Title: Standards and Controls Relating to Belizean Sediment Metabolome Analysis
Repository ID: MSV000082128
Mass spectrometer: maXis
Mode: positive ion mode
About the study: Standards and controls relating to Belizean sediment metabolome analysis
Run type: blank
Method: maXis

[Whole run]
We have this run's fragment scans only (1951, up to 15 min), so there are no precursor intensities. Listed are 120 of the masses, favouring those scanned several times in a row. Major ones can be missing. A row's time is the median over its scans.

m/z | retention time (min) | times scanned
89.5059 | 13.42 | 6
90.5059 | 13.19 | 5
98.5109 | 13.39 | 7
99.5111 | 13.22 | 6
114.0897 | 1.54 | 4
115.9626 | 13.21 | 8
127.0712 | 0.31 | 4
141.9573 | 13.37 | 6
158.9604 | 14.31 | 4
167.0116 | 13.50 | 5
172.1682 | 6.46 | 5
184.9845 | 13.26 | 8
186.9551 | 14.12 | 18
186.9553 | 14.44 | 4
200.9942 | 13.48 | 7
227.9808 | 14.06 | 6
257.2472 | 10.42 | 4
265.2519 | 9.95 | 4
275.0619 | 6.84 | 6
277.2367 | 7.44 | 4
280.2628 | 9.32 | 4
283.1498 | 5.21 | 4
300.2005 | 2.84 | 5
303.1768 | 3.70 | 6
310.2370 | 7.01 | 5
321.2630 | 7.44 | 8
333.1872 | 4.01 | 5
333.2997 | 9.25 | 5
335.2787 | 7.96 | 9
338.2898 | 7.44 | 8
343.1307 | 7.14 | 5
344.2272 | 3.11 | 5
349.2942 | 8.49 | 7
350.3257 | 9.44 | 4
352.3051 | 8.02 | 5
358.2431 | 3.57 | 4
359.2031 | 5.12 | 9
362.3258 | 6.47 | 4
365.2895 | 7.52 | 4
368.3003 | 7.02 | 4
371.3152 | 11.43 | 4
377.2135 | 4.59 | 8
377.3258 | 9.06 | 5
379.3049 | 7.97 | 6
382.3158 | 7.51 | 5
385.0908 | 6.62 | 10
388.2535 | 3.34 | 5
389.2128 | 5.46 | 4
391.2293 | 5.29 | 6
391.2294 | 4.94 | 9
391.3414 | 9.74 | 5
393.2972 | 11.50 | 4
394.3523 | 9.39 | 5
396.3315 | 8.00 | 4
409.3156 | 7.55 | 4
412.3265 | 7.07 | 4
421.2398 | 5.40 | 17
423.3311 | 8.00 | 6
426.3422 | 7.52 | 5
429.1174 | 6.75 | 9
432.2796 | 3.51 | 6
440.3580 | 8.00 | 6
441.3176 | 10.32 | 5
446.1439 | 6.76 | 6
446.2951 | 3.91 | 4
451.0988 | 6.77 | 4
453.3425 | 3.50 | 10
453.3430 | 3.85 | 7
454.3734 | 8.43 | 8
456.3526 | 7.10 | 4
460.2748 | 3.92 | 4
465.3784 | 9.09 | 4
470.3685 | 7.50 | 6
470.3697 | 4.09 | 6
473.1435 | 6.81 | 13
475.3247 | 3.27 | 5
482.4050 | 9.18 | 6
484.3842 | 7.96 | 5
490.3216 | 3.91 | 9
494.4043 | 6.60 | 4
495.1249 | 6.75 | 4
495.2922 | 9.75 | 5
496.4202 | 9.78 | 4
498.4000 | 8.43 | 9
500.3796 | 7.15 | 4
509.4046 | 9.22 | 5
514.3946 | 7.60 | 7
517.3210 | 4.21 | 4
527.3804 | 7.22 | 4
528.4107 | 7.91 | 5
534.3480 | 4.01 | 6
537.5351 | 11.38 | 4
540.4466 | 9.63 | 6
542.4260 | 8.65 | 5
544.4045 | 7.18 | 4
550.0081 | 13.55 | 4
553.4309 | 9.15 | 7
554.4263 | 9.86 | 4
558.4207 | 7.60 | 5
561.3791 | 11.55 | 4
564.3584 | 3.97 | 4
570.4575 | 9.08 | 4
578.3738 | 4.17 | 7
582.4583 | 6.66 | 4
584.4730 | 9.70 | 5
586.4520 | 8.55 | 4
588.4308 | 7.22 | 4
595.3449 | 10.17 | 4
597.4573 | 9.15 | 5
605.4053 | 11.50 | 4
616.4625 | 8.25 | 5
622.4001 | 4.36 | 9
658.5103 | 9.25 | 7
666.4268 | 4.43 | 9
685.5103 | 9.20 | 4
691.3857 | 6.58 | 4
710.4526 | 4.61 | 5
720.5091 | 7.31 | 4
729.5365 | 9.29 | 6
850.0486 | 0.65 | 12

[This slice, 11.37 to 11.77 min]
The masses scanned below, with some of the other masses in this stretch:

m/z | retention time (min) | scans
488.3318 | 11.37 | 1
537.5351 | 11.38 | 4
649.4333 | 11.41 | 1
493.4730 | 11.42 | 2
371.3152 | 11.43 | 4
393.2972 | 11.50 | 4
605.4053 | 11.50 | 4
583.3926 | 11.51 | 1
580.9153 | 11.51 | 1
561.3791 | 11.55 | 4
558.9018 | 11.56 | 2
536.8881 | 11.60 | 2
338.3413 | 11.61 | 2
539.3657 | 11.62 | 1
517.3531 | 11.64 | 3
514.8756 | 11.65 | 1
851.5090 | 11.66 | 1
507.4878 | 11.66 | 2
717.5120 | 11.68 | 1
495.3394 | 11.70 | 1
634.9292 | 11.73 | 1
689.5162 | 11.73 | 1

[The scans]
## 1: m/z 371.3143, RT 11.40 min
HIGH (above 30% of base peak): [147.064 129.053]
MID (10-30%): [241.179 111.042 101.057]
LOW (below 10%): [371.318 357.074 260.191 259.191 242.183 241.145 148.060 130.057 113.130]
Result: Likely Di(2-ethylhexyl) adipate, CCCCC(CC)COC(=O)CCCCC(=O)OCC(CC)CCCC (C22H42O4, [M+H]+). Class: Fatty Acyls. This scan alone may not settle the call.
Candidates for C22H42O4 [M+H]+, with the chance of each:
Di(2-ethylhexyl) adipate, CCCCC(CC)COC(=O)CCCCC(=O)OCC(CC)CCCC (0.70)
Dioctyl adipate, CCCCCCCCOC(=O)CCCCC(=O)OCCCCCCCC (0.06)
something else (0.24)
Peak assignments:
111.042 C6H7O2+
129.053 C6H9O3+
147.064 C6H11O4+

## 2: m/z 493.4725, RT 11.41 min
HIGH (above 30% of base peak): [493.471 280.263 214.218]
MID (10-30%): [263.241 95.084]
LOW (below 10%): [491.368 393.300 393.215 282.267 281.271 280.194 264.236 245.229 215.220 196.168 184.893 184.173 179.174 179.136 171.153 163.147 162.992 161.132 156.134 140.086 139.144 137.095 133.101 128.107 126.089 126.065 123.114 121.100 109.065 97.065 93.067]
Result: Low-mass fragments fit 137.095 C9H13O+, 133.101 C10H13+, 126.065 C5H8N3O+. No confident formula. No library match.

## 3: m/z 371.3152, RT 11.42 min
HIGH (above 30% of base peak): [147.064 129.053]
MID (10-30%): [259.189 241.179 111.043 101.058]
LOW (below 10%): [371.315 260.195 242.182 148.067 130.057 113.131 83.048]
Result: Formula C22H42O4, ion [M+H]+. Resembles Di(2-ethylhexyl) adipate (C(CCCC(=O)OCC(CC)CCCC)C(=O)OCC(CC)CCCC) but not peak for peak; possibly an isomer. Class: Fatty Acyls.
Peak assignments:
111.043 C6H7O2+
129.053 C6H9O3+
147.064 C6H11O4+
241.179 C14H25O3+ loss of C8H18O
259.189 C14H27O4+ loss of C8H16
371.315 precursor

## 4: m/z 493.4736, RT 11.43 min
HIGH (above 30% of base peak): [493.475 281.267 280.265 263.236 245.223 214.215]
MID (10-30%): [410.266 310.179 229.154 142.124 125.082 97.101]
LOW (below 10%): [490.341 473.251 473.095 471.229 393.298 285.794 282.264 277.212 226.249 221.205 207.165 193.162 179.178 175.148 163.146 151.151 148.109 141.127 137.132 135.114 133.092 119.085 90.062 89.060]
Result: Low-mass fragments fit 141.127 C9H17O+, 119.085 C9H11+, 97.101 C7H13+. No confident formula. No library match.

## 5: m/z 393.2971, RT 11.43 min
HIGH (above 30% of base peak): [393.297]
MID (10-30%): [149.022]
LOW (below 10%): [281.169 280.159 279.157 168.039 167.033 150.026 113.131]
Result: Appears at about the same time as scan 1, and together they fit one molecule, C22H42O4, as [M+H]+ there and [M+Na]+ here. From this scan alone: Low-mass fragments fit 113.131 C8H17+. Tentative formulas, best first: C22H42NaO4+ 0.10. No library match.

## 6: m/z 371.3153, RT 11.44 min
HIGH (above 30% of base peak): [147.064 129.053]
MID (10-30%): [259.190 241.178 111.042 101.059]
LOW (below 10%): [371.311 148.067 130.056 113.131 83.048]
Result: Level 3: C22H42O4 | [M+H]+ | Di(2-ethylhexyl) adipate or isomer | CCCCC(CC)COC(=O)CCCCC(=O)OCC(CC)CCCC. Belongs to Lipids and lipid-like molecules / Fatty Acyls.
Peak assignments:
101.059 C5H9O2+
111.042 C6H7O2+
129.053 C6H9O3+
147.064 C6H11O4+
241.178 C14H25O3+ loss of C8H18O
371.311 precursor

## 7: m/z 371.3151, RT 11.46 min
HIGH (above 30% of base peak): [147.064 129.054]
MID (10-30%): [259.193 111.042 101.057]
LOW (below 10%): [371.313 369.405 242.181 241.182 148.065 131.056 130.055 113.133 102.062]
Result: [M+H]+ of C22H42O4; best candidate, uncertain: Di(2-ethylhexyl) adipate, CCCCC(CC)COC(=O)CCCCC(=O)OCC(CC)CCCC. Class: Fatty Acyls. This scan alone may not settle the call.
Candidates for C22H42O4 [M+H]+, with the chance of each:
Di(2-ethylhexyl) adipate, CCCCC(CC)COC(=O)CCCCC(=O)OCC(CC)CCCC (0.69)
Dioctyl adipate, CCCCCCCCOC(=O)CCCCC(=O)OCCCCCCCC (0.06)
something else (0.25)
Peak assignments:
111.042 C6H7O2+
129.054 C6H9O3+
147.064 C6H11O4+
371.313 precursor

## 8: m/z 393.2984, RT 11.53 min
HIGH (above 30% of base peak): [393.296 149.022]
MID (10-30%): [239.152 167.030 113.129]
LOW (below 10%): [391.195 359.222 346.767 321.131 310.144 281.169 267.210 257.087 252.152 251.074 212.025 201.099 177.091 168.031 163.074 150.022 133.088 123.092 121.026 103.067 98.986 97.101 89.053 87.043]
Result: Appears at about the same time as scan 1, and the two masses fit one molecule, C22H42O4, as [M+H]+ there and [M+Na]+ here. So this ion is probably C22H42NaO4+.

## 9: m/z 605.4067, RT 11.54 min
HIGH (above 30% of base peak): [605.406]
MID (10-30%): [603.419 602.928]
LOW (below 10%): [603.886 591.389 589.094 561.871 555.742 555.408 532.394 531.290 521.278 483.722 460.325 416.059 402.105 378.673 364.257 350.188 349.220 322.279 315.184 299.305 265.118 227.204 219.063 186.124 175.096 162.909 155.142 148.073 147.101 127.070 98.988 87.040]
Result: Low-mass fragments fit 155.142 C10H19O+, 147.101 C7H15O3+. No confident formula. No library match.

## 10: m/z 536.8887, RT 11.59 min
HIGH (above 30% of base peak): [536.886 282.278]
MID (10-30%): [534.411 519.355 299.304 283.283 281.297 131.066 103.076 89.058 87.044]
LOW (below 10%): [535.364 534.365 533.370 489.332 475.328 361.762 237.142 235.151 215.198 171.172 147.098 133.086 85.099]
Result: Low-mass fragments fit 133.086 C6H13O3+, 87.044 C4H7O2+. No confident formula. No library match.

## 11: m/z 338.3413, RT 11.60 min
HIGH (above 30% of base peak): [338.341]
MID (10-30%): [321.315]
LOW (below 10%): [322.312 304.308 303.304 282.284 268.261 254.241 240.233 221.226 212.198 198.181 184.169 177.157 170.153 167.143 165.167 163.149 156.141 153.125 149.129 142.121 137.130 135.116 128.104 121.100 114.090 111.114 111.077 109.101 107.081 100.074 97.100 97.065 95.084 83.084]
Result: The ion is C22H44NO+. This scan alone may not settle the call.

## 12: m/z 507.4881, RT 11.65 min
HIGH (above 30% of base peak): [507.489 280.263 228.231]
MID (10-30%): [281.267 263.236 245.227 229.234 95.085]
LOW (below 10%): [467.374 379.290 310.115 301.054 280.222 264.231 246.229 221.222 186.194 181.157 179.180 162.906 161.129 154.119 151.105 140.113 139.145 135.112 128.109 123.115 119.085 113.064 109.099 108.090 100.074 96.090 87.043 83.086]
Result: Low-mass fragments fit 123.115 C9H15+, 119.085 C9H11+, 95.085 C7H11+. No confident formula. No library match.

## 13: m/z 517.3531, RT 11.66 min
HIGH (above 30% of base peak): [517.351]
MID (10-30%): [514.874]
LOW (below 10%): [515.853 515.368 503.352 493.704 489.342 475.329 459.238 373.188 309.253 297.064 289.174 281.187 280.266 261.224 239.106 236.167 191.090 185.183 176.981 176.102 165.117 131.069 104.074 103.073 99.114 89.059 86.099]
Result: Low-mass fragments fit 131.069 C6H11O3+, 89.059 C4H9O2+. No confident formula. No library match.

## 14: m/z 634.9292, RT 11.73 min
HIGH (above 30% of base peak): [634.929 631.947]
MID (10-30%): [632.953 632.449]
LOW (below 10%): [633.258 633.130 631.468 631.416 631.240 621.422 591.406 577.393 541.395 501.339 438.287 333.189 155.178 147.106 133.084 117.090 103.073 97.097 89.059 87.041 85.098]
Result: Low-mass fragments fit 117.090 C6H13O2+, 89.059 C4H9O2+. No confident formula. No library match.

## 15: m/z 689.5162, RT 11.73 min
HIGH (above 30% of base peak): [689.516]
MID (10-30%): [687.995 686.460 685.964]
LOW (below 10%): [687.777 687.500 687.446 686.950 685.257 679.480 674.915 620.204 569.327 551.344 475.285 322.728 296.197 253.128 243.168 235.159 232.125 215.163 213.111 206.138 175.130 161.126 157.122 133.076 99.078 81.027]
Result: Low-mass fragments fit 157.122 C9H17O2+, 133.076 C8H9N2+. No confident formula. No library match.

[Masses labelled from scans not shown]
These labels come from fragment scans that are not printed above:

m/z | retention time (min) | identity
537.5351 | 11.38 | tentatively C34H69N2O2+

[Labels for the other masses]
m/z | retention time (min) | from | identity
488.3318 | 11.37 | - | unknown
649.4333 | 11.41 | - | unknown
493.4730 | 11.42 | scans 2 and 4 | unknown
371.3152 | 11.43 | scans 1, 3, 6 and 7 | likely Di(2-ethylhexyl) adipate, C22H42O4 [M+H]+, usually a lab contaminant
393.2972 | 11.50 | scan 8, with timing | probably [M+Na]+ of the molecule that gives 371.3152 (likely Di(2-ethylhexyl) adipate), usually a lab contaminant
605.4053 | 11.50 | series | probably a PEG-type polymer or detergent, one of a series 44.026 Da apart in neutral mass
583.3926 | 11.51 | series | probably a PEG-type polymer or detergent, one of a series 44.026 Da apart in neutral mass
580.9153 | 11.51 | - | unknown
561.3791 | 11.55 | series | probably a PEG-type polymer or detergent, one of a series 44.026 Da apart in neutral mass
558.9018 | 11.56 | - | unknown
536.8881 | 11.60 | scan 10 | unknown
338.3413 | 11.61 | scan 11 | probably C22H44NO+
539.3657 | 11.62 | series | probably a PEG-type polymer or detergent, one of a series 44.026 Da apart in neutral mass
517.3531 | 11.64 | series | probably a PEG-type polymer or detergent, one of a series 44.026 Da apart in neutral mass
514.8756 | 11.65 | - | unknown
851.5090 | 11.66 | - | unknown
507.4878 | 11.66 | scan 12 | unknown
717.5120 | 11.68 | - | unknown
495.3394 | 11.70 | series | probably a PEG-type polymer or detergent, one of a series 44.026 Da apart in neutral mass
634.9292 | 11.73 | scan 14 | unknown
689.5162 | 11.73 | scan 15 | unknown

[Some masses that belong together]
- At 11.43 min, 2 masses probably come from one molecule, likely Di(2-ethylhexyl) adipate (C22H42O4), usually a lab contaminant: 371.3152 [M+H]+ and 393.2972 [M+Na]+.